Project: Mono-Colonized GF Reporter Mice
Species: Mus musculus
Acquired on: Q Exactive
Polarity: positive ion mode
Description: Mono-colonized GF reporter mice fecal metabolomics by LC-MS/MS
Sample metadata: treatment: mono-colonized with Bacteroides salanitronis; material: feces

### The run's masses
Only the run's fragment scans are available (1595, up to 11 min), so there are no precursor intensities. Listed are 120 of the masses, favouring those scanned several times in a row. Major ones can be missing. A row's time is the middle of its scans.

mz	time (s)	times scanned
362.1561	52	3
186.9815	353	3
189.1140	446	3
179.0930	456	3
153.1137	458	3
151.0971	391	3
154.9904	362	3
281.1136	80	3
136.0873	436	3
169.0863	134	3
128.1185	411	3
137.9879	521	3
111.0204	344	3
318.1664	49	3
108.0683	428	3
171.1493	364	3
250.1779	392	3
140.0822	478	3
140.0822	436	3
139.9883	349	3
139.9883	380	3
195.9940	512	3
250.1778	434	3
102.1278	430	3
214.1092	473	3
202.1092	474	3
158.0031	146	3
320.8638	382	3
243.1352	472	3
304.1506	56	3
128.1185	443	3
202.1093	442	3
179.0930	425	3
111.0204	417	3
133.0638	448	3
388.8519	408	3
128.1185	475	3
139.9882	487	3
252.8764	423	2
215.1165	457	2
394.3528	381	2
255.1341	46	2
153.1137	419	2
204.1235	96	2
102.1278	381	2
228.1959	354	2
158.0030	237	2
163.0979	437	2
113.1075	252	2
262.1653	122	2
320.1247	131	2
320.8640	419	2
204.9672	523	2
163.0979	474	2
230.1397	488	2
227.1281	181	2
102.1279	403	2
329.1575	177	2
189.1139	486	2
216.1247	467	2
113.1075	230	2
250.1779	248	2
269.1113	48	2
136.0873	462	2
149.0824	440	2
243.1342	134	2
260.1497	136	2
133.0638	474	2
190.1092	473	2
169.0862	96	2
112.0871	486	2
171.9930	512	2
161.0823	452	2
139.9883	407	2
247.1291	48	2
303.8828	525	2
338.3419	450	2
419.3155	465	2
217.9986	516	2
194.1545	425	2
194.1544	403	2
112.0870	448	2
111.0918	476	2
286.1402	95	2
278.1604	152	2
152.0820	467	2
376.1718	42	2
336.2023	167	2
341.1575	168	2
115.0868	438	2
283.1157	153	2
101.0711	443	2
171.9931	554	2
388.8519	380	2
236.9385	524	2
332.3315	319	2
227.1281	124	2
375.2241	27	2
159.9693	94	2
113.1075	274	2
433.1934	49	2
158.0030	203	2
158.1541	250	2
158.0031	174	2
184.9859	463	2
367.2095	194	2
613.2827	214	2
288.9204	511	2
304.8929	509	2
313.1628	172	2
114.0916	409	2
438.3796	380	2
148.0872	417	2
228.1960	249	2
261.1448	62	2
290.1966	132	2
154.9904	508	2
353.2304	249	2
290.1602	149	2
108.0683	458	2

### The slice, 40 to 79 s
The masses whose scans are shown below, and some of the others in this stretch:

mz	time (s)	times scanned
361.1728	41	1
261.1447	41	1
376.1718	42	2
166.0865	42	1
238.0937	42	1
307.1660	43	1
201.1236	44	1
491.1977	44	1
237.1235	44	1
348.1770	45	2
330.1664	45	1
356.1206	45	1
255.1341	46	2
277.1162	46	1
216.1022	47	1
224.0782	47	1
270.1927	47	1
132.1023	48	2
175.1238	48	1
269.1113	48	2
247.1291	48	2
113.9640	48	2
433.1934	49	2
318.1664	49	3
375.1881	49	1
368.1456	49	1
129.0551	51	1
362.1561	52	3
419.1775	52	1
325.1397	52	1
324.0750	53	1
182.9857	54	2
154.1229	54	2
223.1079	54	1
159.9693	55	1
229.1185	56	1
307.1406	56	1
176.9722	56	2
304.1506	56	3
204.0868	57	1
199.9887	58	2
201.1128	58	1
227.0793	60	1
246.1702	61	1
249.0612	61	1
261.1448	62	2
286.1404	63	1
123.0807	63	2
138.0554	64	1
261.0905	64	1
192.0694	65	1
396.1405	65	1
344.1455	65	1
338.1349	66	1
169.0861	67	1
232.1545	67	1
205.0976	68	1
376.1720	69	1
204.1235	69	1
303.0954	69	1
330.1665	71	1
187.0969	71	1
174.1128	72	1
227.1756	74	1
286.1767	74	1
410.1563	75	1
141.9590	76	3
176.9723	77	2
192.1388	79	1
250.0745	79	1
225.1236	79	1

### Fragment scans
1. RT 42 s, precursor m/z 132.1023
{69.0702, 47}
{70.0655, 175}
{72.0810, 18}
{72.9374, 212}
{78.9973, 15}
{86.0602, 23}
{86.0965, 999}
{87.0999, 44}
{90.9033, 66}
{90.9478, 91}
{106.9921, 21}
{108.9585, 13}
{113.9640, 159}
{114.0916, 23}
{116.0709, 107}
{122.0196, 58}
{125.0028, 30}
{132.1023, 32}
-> The ion is C6H14NO2+. May be an in-source fragment. Estimated probability 1.00.
Peak formulas, by exact mass:
  132.1023 = C6H14NO2+ precursor
  116.0709 = C5H10NO2+ (loss of CH4)
  86.0965 = C5H12N+ (loss of CH2O2)
  70.0655 = C4H8N+ (loss of C2H6O2)
  69.0702 = C5H9+ (loss of CH5NO2)

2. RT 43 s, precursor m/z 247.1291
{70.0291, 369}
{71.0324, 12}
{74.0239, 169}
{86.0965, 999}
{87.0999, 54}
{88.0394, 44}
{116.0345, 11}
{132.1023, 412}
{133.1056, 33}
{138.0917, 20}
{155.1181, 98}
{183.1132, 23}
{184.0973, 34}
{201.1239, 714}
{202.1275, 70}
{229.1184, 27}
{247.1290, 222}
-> Ion C10H19N2O5+, likely [M+H]+ of C10H18N2O5; structure open. Estimated probability 0.99.
Peak formulas, by exact mass:
  247.1290 = C10H19N2O5+ precursor
  201.1239 = C9H17N2O3+ (loss of CH2O2)
  155.1181 = C8H15N2O+ (loss of C2H4O4)
  132.1023 = C6H14NO2+ (loss of C4H5NO3)
  88.0394 = C3H6NO2+ (loss of C7H13NO3)
  86.0965 = C5H12N+ (loss of C5H7NO5)
  74.0239 = C2H4NO2+ (loss of C8H15NO3)
  70.0291 = C3H4NO+ (loss of C7H15NO4)
Structure candidates for C10H18N2O5 [M+H]+, most likely first:
  beta-Aspartylleucine, CC(C)CC(NC(=O)CC(N)C(=O)O)C(=O)O: 43%
  Asp-Ile, CCC(C)C(NC(=O)C(N)CC(=O)O)C(=O)O: 3%
  not listed: 54%

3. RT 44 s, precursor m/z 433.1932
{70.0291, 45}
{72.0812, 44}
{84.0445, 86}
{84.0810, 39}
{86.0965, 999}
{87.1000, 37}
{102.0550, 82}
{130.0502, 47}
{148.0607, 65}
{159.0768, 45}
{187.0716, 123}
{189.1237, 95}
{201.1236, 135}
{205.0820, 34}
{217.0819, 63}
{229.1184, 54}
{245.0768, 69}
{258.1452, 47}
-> Ion C17H29N4O9+, likely [M+H]+ of C17H28N4O9; structure open. Estimated probability 0.97.
Peak formulas, by exact mass:
  258.1452 = C11H20N3O4+ (loss of C6H9NO5)
  245.0768 = C9H13N2O6+ (loss of C8H16N2O3)
  229.1184 = C10H17N2O4+
  217.0819 = C8H13N2O5+
  201.1236 = C9H17N2O3+
  189.1237 = C8H17N2O3+
  187.0716 = C7H11N2O4+
  159.0768 = C6H11N2O3+
  148.0607 = C5H10NO4+
  130.0502 = C5H8NO3+
  102.0550 = C4H8NO2+
  86.0965 = C5H12N+
  84.0445 = C4H6NO+
  72.0812 = C4H10N+
  70.0291 = C3H4NO+

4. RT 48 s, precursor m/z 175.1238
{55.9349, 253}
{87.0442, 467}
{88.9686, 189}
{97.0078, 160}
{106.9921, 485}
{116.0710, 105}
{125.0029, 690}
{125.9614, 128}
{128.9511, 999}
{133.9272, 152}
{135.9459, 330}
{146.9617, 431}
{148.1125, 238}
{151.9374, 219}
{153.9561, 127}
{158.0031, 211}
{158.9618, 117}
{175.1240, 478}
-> The ion is C11H15N2+. May be an in-source fragment. Some main peaks are unassigned, so the spectrum may be mixed.

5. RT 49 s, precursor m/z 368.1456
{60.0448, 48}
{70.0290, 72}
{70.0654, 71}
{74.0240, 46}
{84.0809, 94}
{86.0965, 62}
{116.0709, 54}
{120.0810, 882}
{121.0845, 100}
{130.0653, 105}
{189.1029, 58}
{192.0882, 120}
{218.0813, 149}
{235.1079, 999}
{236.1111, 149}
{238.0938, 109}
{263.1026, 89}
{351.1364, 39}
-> Ion C16H22N3O7+, likely [M+H]+ of C16H21N3O7; structure open. Estimated probability 0.99.
Peak formulas, by exact mass:
  263.1026 = C13H15N2O4+ (loss of C3H7NO3)
  235.1079 = C12H15N2O3+ (loss of C4H7NO4)
  218.0813 = C12H12NO3+ (loss of C4H10N2O4)
  189.1029 = C11H13N2O+ (loss of C5H9NO6)
  130.0653 = C9H8N+
  120.0810 = C8H10N+
  116.0709 = C5H10NO2+
  86.0965 = C5H12N+
  84.0809 = C5H10N+
  74.0240 = C2H4NO2+
  70.0654 = C4H8N+
  70.0290 = C3H4NO+
  60.0448 = C2H6NO+
Structure candidates for C16H21N3O7 [M+H]+, most likely first:
  Asp-Phe-Ser, NC(CC(=O)O)C(=O)NC(Cc1ccccc1)C(=O)NC(CO)C(=O)O: 43%
  Phe-Asp-Ser, NC(Cc1ccccc1)C(=O)NC(CC(=O)O)C(=O)NC(CO)C(=O)O: 5%
  not listed: 52%

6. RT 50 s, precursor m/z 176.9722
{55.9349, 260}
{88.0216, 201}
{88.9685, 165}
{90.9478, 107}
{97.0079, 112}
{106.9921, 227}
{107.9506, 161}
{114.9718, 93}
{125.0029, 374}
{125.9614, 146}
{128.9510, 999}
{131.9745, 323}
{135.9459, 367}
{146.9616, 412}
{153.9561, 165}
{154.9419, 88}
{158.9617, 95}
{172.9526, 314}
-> Reads as inorganic or metal-containing ion. Estimated probability 0.80.

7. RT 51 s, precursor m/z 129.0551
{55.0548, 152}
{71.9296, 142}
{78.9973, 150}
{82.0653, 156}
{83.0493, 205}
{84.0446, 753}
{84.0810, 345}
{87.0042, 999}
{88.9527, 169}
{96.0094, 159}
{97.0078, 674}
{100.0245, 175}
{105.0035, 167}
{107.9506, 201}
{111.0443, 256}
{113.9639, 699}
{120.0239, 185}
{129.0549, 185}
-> Losses from the precursor: H2O to 111.0443, CH2O2 to 83.0493, C2H2O3 to 55.0548. By mass alone: 111.0443 C6H7O2+, 84.0446 C4H6NO+, 83.0493 C5H7O+, 55.0548 C4H7+.

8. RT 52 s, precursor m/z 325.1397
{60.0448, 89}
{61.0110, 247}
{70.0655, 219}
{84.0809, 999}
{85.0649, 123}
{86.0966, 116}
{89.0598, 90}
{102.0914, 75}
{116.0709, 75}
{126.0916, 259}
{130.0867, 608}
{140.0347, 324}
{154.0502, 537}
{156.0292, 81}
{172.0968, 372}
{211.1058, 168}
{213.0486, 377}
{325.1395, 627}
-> Tentative composition C15H21N2O6+. Estimated probability 0.51.
Peak formulas, by exact mass:
  325.1395 = C15H21N2O6+ precursor
  172.0968 = C8H14NO3+ (loss of C7H7NO3)
  156.0292 = C6H6NO4+ (loss of C9H15NO2)
  154.0502 = C7H8NO3+ (loss of C8H13NO3)
  140.0347 = C6H6NO3+ (loss of C9H15NO3)
  130.0867 = C6H12NO2+ (loss of C9H9NO4)
  126.0916 = C7H12NO+ (loss of C8H9NO5)
  116.0709 = C5H10NO2+
  102.0914 = C5H12NO+
  89.0598 = C4H9O2+
  86.0966 = C5H12N+
  85.0649 = C5H9O+
  84.0809 = C5H10N+
  70.0655 = C4H8N+
  60.0448 = C2H6NO+

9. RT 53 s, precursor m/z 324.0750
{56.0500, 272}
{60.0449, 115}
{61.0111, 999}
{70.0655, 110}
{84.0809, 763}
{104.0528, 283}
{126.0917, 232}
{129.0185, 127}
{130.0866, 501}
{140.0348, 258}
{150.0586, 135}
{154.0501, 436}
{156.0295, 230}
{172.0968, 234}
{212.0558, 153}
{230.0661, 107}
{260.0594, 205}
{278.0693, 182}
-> The ion is C11H18NO8S+. Estimated probability 1.00.
Peak formulas, by exact mass:
  278.0693 = C10H16NO6S+ (loss of CH2O2)
  260.0594 = C10H14NO5S+ (loss of CH2O2 + H2O)
  230.0661 = C9H12NO6+ (loss of C2H6O2S)
  212.0558 = C9H10NO5+
  172.0968 = C8H14NO3+ (loss of C3H4O5S)
  156.0295 = C6H6NO4+ (loss of C5H12O4S)
  154.0501 = C7H8NO3+ (loss of C4H10O5S)
  150.0586 = C5H12NO2S+ (loss of C6H6O6)
  140.0348 = C6H6NO3+ (loss of C5H12O5S)
  130.0866 = C6H12NO2+ (loss of C5H6O6S)
  129.0185 = C5H5O4+ (loss of C6H13NO4S)
  126.0917 = C7H12NO+ (loss of C4H6O7S)
  104.0528 = C4H10NS+
  84.0809 = C5H10N+
  70.0655 = C4H8N+
  61.0111 = C2H5S+
  60.0449 = C2H6NO+
  56.0500 = C3H6N+

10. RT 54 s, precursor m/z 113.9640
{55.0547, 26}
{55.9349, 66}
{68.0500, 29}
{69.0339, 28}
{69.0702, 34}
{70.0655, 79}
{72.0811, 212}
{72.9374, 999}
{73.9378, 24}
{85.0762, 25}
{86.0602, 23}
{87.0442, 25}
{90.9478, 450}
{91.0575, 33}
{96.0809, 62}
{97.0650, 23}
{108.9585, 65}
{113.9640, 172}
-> Reads as iron adduct ion (FeC2H4NO+). Estimated probability 0.97.

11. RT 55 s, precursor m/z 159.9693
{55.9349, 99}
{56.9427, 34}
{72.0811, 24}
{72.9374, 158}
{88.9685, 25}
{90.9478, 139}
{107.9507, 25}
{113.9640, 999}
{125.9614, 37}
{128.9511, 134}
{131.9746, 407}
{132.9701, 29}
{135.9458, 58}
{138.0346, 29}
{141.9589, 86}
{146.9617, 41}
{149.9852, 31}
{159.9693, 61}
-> Reads as inorganic or metal-containing ion. Estimated probability 0.80.

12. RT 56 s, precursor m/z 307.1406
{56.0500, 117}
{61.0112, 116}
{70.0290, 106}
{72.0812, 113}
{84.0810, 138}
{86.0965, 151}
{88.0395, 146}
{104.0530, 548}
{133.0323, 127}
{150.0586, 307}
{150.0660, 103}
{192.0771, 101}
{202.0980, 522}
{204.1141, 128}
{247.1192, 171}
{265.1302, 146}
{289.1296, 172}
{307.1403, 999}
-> Tentative composition C14H19N4O4+. A better scan would help confirm this. Estimated probability 0.82.
Peak formulas, by exact mass:
  307.1403 = C14H19N4O4+ precursor
  289.1296 = C14H17N4O3+ (loss of H2O)
  265.1302 = C12H17N4O3+ (loss of C2H2O)
  247.1192 = C12H15N4O2+ (loss of C2H4O2)
  204.1141 = C11H14N3O+ (loss of C3H5NO3)
  202.0980 = C11H12N3O+ (loss of C3H7NO3)
  192.0771 = C9H10N3O2+ (loss of C5H9NO2)
  150.0660 = C7H8N3O+ (loss of C7H11NO3)
  88.0395 = C3H6NO2+
  86.0965 = C5H12N+
  84.0810 = C5H10N+
  72.0812 = C4H10N+
  70.0290 = C3H4NO+
  56.0500 = C3H6N+

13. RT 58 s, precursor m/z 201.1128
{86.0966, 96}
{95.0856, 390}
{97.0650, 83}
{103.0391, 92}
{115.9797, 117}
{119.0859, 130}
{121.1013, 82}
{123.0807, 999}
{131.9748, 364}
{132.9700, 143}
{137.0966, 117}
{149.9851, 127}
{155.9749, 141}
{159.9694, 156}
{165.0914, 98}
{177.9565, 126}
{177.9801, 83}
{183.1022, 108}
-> Ion C10H17O4+, likely [M+H]+ of C10H16O4; structure open. Estimated probability 0.74.
Peak formulas, by exact mass:
  183.1022 = C10H15O3+ (loss of H2O)
  165.0914 = C10H13O2+ (loss of 2 H2O)
  137.0966 = C9H13O+ (loss of CH2O2 + H2O)
  123.0807 = C8H11O+ (loss of C2H6O3)
  121.1013 = C9H13+ (loss of CH4O4)
  119.0859 = C9H11+
  103.0391 = C4H7O3+ (loss of C6H10O)
  97.0650 = C6H9O+ (loss of C4H8O3)
  95.0856 = C7H11+ (loss of C3H6O4)

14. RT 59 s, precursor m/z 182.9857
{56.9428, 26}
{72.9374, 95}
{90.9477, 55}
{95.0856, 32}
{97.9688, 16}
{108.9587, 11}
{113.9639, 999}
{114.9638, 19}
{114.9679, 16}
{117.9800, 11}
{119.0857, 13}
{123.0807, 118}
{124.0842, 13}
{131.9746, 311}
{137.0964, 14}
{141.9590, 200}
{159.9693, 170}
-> Reads as inorganic or metal-containing ion. Estimated probability 0.80.

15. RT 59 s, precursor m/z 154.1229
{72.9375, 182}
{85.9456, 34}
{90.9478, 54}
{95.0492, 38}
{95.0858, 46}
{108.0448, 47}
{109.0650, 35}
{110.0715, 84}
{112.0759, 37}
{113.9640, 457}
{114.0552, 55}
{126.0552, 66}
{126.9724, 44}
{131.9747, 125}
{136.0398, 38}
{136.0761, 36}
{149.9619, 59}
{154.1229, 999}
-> The ion is C9H16NO+. A better scan would help confirm this.

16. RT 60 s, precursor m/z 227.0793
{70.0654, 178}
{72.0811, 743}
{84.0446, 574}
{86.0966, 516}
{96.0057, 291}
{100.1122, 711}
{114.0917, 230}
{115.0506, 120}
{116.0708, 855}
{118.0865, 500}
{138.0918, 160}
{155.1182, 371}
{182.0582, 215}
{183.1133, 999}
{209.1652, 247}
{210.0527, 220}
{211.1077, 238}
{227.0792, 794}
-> Tentative composition C11H12N2NaO2+. A better scan would help confirm this.

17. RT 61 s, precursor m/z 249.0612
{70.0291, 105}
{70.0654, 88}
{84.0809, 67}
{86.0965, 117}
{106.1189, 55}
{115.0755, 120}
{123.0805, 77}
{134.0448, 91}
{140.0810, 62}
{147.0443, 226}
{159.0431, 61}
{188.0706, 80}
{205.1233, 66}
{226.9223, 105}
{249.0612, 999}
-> By mass alone: 115.0755 C6H11O2+, 70.0654 C4H8N+, 70.0291 C3H4NO+.

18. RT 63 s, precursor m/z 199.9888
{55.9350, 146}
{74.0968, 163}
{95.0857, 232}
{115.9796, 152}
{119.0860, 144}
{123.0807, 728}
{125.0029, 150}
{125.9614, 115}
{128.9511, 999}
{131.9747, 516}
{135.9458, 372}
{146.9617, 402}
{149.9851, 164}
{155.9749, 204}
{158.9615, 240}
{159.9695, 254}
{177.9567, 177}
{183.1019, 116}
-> Reads as inorganic or metal-containing ion. Estimated probability 0.80.

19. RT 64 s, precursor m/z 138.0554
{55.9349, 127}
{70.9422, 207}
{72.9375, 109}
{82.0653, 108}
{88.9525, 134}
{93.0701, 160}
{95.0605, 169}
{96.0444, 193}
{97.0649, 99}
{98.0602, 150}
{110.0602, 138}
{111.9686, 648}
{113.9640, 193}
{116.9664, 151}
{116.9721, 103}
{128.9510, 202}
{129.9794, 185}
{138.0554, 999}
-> Tentative composition C7H8NO2+. A better scan would help confirm this.

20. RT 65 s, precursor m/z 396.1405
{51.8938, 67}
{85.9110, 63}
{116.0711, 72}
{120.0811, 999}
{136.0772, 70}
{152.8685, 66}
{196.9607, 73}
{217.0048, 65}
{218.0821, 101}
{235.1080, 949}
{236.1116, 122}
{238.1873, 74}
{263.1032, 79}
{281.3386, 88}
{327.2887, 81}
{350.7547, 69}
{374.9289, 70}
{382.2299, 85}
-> Tentative composition C17H22N3O8+. Estimated probability 0.60.
Peak formulas, by exact mass:
  263.1032 = C13H15N2O4+ (loss of C4H7NO4)
  235.1080 = C12H15N2O3+ (loss of C5H7NO5)
  218.0821 = C12H12NO3+ (loss of C5H10N2O5)
  120.0811 = C8H10N+
  116.0711 = C5H10NO2+
Structure candidates for C17H21N3O8 [M+H]+, most likely first:
  Asp-Phe-Asp, NC(CC(=O)O)C(=O)NC(Cc1ccccc1)C(=O)NC(CC(=O)O)C(=O)O: 14%
  Phe-Asp-Asp, NC(Cc1ccccc1)C(=O)NC(CC(=O)O)C(=O)NC(CC(=O)O)C(=O)O: 14%
  O=C(O)CC(NC(=O)C(Cc1ccccc1)NC(=O)CNC(=O)CO)C(=O)O (in silico): 6%
  not listed: 66%

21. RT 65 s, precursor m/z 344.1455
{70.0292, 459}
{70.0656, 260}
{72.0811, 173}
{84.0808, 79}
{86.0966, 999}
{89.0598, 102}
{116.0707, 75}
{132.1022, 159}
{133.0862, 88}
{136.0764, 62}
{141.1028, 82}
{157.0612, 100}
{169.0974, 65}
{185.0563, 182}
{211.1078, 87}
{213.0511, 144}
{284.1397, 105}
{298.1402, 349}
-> Ion C14H22N3O7+, likely [M+H]+ of C14H21N3O7; structure open. A better scan would help confirm this. Estimated probability 0.78.
Peak formulas, by exact mass:
  298.1402 = C13H20N3O5+ (loss of CH2O2)
  213.0511 = C8H9N2O5+ (loss of C6H13NO2)
  211.1078 = C10H15N2O3+ (loss of C4H7NO4)
  185.0563 = C7H9N2O4+ (loss of C7H13NO3)
  169.0974 = C8H13N2O2+ (loss of C6H9NO5)
  157.0612 = C6H9N2O3+ (loss of C8H13NO4)
  141.1028 = C7H13N2O+
  136.0764 = C8H10NO+
  133.0862 = C6H13O3+
  132.1022 = C6H14NO2+
  116.0707 = C5H10NO2+
  89.0598 = C4H9O2+
  86.0966 = C5H12N+
  84.0808 = C5H10N+
  72.0811 = C4H10N+
  70.0656 = C4H8N+
  70.0292 = C3H4NO+

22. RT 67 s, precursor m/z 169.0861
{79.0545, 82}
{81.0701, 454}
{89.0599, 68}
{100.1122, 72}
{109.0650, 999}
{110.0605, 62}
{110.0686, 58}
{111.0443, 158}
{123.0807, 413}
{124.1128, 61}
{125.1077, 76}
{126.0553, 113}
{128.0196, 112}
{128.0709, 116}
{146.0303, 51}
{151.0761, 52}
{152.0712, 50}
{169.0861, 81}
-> Ion C9H13O3+, likely [M+H]+ of C9H12O3; structure open. Estimated probability 0.82.
Peak formulas, by exact mass:
  169.0861 = C9H13O3+ precursor
  151.0761 = C9H11O2+ (loss of H2O)
  123.0807 = C8H11O+ (loss of CH2O2)
  111.0443 = C6H7O2+ (loss of C3H6O)
  109.0650 = C7H9O+ (loss of C2H4O2)
  89.0599 = C4H9O2+ (loss of C5H4O)
  81.0701 = C6H9+ (loss of C3H4O3)
  79.0545 = C6H7+ (loss of C3H6O3)
Structure candidates for C9H12O3 [M+H]+, most likely first:
  3-methyl-2-(3-oxobutyl)-2H-furan-5-one, CC(=O)CCC1OC(=O)C=C1C: 9%
  3,5-dimethyl-5-(2-oxopropyl)furan-2-one, CC(=O)CC1(C)C=C(C)C(=O)O1: 5%
  CC(=O)CCC1=C(C)COC1=O (in silico): 4%
  not listed: 82%

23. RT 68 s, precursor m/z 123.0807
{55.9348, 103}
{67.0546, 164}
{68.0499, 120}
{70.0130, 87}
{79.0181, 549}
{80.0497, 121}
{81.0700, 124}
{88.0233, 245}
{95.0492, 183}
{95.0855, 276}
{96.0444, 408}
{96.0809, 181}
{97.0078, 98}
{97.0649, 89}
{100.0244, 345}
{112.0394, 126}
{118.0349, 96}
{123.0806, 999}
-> The ion is C8H11O+. May be an in-source fragment.

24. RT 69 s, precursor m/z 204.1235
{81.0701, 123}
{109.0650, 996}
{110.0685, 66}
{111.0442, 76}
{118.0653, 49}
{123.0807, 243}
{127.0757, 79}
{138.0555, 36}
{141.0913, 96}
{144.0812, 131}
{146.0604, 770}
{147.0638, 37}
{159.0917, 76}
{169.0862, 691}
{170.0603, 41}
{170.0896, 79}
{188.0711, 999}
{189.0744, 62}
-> Ion C9H18NO4+, likely [M+NH4]+ of C9H14O4; structure open. Estimated probability 0.99.
Peak formulas, by exact mass:
  169.0862 = C9H13O3+ (loss of H2O + NH3)
  141.0913 = C8H13O2+ (loss of CH5NO2)
  127.0757 = C7H11O2+ (loss of C2H7NO2)
  123.0807 = C8H11O+
  111.0442 = C6H7O2+
  109.0650 = C7H9O+
  81.0701 = C6H9+ (loss of C3H9NO4)

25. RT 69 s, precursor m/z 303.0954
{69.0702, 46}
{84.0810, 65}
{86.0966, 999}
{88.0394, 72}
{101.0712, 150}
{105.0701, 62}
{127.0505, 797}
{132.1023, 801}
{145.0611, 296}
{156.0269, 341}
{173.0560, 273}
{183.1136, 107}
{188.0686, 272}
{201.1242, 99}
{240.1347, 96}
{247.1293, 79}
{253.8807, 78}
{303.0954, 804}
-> [M+Na]+ of C13H16N2O5; a weak lead is Asp-Phe, NC(CC(=O)O)C(=O)NC(Cc1ccccc1)C(=O)O or something close to it. Estimated probability 0.65.
Peak formulas, by exact mass:
  303.0954 = C13H16N2NaO5+ precursor
  188.0686 = C9H11NNaO2+ (loss of C4H5NO3)
  183.1136 = C9H15N2O2+ (loss of C4HNaO3)
  173.0560 = C6H9N2O4+ (loss of C7H7NaO)
  156.0269 = C4H7NNaO4+ (loss of C9H9NO)
  145.0611 = C5H9N2O3+ (loss of C8H7NaO2)
  127.0505 = C5H7N2O2+ (loss of C8H9NaO3)
  105.0701 = C8H9+ (loss of C5H7N2NaO5)
  101.0712 = C4H9N2O+
  88.0394 = C3H6NO2+
  86.0966 = C5H12N+
  84.0810 = C5H10N+
  69.0702 = C5H9+

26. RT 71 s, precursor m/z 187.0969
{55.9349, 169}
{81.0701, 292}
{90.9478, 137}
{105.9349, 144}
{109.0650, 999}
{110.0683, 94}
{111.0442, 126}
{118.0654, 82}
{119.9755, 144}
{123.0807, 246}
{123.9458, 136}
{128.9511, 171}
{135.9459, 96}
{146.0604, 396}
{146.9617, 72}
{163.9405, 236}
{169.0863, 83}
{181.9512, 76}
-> Comes out with scan 24, and together they fit one molecule, C9H14O4, as [M+NH4]+ there and [M+H]+ here. That would make the ion C9H15O4+.
Peak formulas, by exact mass:
  169.0863 = C9H13O3+ (loss of H2O)
  123.0807 = C8H11O+ (loss of CH2O2 + H2O)
  111.0442 = C6H7O2+ (loss of C3H8O2)
  109.0650 = C7H9O+ (loss of C2H6O3)
  81.0701 = C6H9+ (loss of C3H6O4)

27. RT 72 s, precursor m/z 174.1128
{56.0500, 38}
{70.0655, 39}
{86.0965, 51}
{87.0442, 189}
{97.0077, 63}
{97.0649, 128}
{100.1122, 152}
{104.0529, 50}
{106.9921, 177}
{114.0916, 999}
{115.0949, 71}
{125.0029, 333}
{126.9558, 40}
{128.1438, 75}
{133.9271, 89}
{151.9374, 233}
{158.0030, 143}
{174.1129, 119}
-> Ion C8H16NO3+, likely [M+H]+ of C8H15NO3; structure open. Estimated probability 0.78.
Peak formulas, by exact mass:
  174.1129 = C8H16NO3+ precursor
  114.0916 = C6H12NO+ (loss of C2H4O2)
  100.1122 = C6H14N+ (loss of C2H2O3)
  97.0649 = C6H9O+ (loss of C2H7NO2)
  87.0442 = C4H7O2+ (loss of C4H9NO)
  86.0965 = C5H12N+ (loss of C3H4O3)
Structure candidates for C8H15NO3 [M+H]+, most likely first:
  6-Acetamidohexanoic acid, CC(=O)NCCCCCC(=O)O: 23%
  CC(=O)CC(C)NC(C)C(=O)O: 12%
  not listed: 65%

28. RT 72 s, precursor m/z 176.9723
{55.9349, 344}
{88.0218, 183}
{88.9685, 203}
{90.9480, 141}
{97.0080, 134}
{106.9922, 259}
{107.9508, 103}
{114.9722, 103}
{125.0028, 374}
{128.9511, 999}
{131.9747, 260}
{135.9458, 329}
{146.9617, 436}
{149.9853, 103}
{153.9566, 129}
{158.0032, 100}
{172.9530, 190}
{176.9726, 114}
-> Reads as inorganic or metal-containing ion. Estimated probability 0.80.

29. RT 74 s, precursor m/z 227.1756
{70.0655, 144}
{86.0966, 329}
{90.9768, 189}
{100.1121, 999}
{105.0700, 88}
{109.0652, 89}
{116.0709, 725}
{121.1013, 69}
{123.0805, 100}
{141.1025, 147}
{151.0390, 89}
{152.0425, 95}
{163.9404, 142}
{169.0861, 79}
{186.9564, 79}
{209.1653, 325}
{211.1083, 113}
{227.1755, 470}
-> Ion C12H23N2O2+, likely [M+H]+ of C12H22N2O2; structure open. Estimated probability 0.83.
Peak formulas, by exact mass:
  227.1755 = C12H23N2O2+ precursor
  209.1653 = C12H21N2O+ (loss of H2O)
  141.1025 = C7H13N2O+ (loss of C5H10O)
  123.0805 = C8H11O+ (loss of C4H12N2O)
  121.1013 = C9H13+ (loss of C3H10N2O2)
  116.0709 = C5H10NO2+ (loss of C7H13N)
  109.0652 = C7H9O+ (loss of C5H14N2O)
  105.0700 = C8H9+
  100.1121 = C6H14N+ (loss of C6H9NO2)
  86.0966 = C5H12N+ (loss of C7H11NO2)
  70.0655 = C4H8N+ (loss of C8H15NO2)
Structure candidates for C12H22N2O2 [M+H]+, most likely first:
  1,8-diazacyclotetradecane-2,7-dione, O=C1CCCCC(=O)NCCCCCCN1: 6%
  Cyclo(L-leucyl-leucyl), CC(C)CC1NC(=O)C(CC(C)C)NC1=O: 5%
  not listed: 89%

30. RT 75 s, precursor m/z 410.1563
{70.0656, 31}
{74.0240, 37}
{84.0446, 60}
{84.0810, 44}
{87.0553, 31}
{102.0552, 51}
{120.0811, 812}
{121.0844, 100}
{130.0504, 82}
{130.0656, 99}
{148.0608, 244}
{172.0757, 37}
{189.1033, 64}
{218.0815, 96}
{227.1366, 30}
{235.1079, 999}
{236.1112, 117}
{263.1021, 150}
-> [M+H]+ of C18H23N3O8; a weak lead is Asp-Phe-Glu, NC(CC(=O)O)C(=O)NC(Cc1ccccc1)C(=O)NC(CCC(=O)O)C(=O)O or something close to it. Estimated probability 0.62.
Peak formulas, by exact mass:
  263.1021 = C13H15N2O4+ (loss of C5H9NO4)
  235.1079 = C12H15N2O3+ (loss of C6H9NO5)
  218.0815 = C12H12NO3+ (loss of C6H12N2O5)
  189.1033 = C11H13N2O+
  148.0608 = C5H10NO4+
  130.0656 = C9H8N+
  130.0504 = C5H8NO3+
  120.0811 = C8H10N+
  102.0552 = C4H8NO2+
  84.0810 = C5H10N+
  84.0446 = C4H6NO+

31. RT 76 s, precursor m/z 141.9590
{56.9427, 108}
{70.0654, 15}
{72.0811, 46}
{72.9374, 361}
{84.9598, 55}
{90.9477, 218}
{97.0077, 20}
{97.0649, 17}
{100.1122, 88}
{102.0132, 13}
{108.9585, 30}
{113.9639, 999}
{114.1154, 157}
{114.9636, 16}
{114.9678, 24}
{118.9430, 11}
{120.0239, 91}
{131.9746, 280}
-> Reads as inorganic or metal-containing ion. Estimated probability 0.80.

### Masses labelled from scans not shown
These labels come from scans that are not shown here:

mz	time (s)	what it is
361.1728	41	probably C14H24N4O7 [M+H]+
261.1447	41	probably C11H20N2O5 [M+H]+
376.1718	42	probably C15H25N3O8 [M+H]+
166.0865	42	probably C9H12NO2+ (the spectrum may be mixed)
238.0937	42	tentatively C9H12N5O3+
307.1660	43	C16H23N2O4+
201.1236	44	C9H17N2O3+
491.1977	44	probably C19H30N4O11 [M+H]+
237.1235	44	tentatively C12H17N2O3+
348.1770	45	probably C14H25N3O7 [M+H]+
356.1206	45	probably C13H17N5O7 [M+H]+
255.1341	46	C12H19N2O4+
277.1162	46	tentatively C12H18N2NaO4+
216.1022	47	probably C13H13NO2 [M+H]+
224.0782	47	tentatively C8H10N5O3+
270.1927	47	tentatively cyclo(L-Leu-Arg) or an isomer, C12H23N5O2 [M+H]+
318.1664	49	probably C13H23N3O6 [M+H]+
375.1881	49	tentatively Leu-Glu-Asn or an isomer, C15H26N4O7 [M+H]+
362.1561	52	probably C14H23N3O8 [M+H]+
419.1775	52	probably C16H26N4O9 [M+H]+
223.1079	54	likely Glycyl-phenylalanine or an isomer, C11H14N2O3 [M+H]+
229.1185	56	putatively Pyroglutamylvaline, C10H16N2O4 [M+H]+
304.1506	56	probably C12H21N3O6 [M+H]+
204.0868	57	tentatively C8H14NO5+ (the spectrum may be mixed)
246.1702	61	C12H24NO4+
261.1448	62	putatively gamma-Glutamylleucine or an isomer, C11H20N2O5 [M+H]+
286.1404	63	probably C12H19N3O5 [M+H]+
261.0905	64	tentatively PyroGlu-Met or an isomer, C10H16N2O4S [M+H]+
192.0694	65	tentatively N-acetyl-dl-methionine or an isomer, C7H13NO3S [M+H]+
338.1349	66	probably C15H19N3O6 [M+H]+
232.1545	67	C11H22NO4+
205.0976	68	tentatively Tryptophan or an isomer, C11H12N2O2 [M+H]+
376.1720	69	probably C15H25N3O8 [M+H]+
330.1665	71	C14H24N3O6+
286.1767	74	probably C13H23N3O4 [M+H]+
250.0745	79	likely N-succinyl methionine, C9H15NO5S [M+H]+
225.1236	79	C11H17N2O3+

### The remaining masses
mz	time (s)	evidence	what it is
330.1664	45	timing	probably [M+H-H2O]+ of the molecule that gives 348.1770 (C14H25N3O7)
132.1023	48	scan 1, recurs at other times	C6H14NO2+ (perhaps background, or a peak's tail)
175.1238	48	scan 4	probably C11H15N2+ (the spectrum may be mixed)
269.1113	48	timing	probably [M+Na]+ of the molecule that gives 247.1291 (C10H18N2O5)
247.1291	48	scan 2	probably C10H18N2O5 [M+H]+
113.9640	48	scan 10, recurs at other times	probably an iron adduct ion (perhaps background, or a peak's tail)
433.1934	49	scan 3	probably C17H28N4O9 [M+H]+
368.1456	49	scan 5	probably C16H21N3O7 [M+H]+
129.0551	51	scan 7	unknown
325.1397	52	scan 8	tentatively C15H21N2O6+
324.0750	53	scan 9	C11H18NO8S+
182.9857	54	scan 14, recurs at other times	probably an inorganic or metal-containing ion (perhaps background, or a peak's tail)
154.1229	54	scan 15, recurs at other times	probably C9H16NO+ (perhaps background, or a peak's tail)
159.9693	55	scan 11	probably an inorganic or metal-containing ion
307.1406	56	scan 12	tentatively C14H19N4O4+
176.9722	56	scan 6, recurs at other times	probably an inorganic or metal-containing ion (perhaps background, or a peak's tail)
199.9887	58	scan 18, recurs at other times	probably an inorganic or metal-containing ion (perhaps background, or a peak's tail)
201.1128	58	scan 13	probably C10H16O4 [M+H]+
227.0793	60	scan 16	tentatively C11H12N2NaO2+
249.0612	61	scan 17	unknown
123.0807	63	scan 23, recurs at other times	probably C8H11O+ (perhaps background, or a peak's tail)
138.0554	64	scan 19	tentatively C7H8NO2+
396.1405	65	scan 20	tentatively C17H22N3O8+
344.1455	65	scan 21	probably C14H21N3O7 [M+H]+
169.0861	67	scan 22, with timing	probably [M+H-H2O]+ of the molecule that gives 187.0969 (C9H14O4)
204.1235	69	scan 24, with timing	probably [M+NH4]+ of the molecule that gives 187.0969 (C9H14O4)
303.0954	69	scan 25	tentatively Asp-Phe or an isomer, C13H16N2O5 [M+Na]+
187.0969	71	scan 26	probably C9H14O4 [M+H]+
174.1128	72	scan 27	probably C8H15NO3 [M+H]+
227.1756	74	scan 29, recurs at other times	probably C12H22N2O2 [M+H]+ (perhaps background, or a peak's tail)
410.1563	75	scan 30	tentatively Asp-Phe-Glu or an isomer, C18H23N3O8 [M+H]+
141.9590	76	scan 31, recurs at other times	probably an inorganic or metal-containing ion (perhaps background, or a peak's tail)
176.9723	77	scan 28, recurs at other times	probably an inorganic or metal-containing ion (perhaps background, or a peak's tail)
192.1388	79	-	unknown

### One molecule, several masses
- At 45 s, 2 masses probably come from one molecule, C14H25N3O7: 348.1770 [M+H]+ and 330.1664 [M+H-H2O]+.
- At 48 s, 2 masses probably come from one molecule, C10H18N2O5: 247.1291 [M+H]+ and 269.1113 [M+Na]+.
- At 71 s, 3 masses probably come from one molecule, C9H14O4: 187.0969 [M+H]+, 204.1235 [M+NH4]+ and 169.0861 [M+H-H2O]+.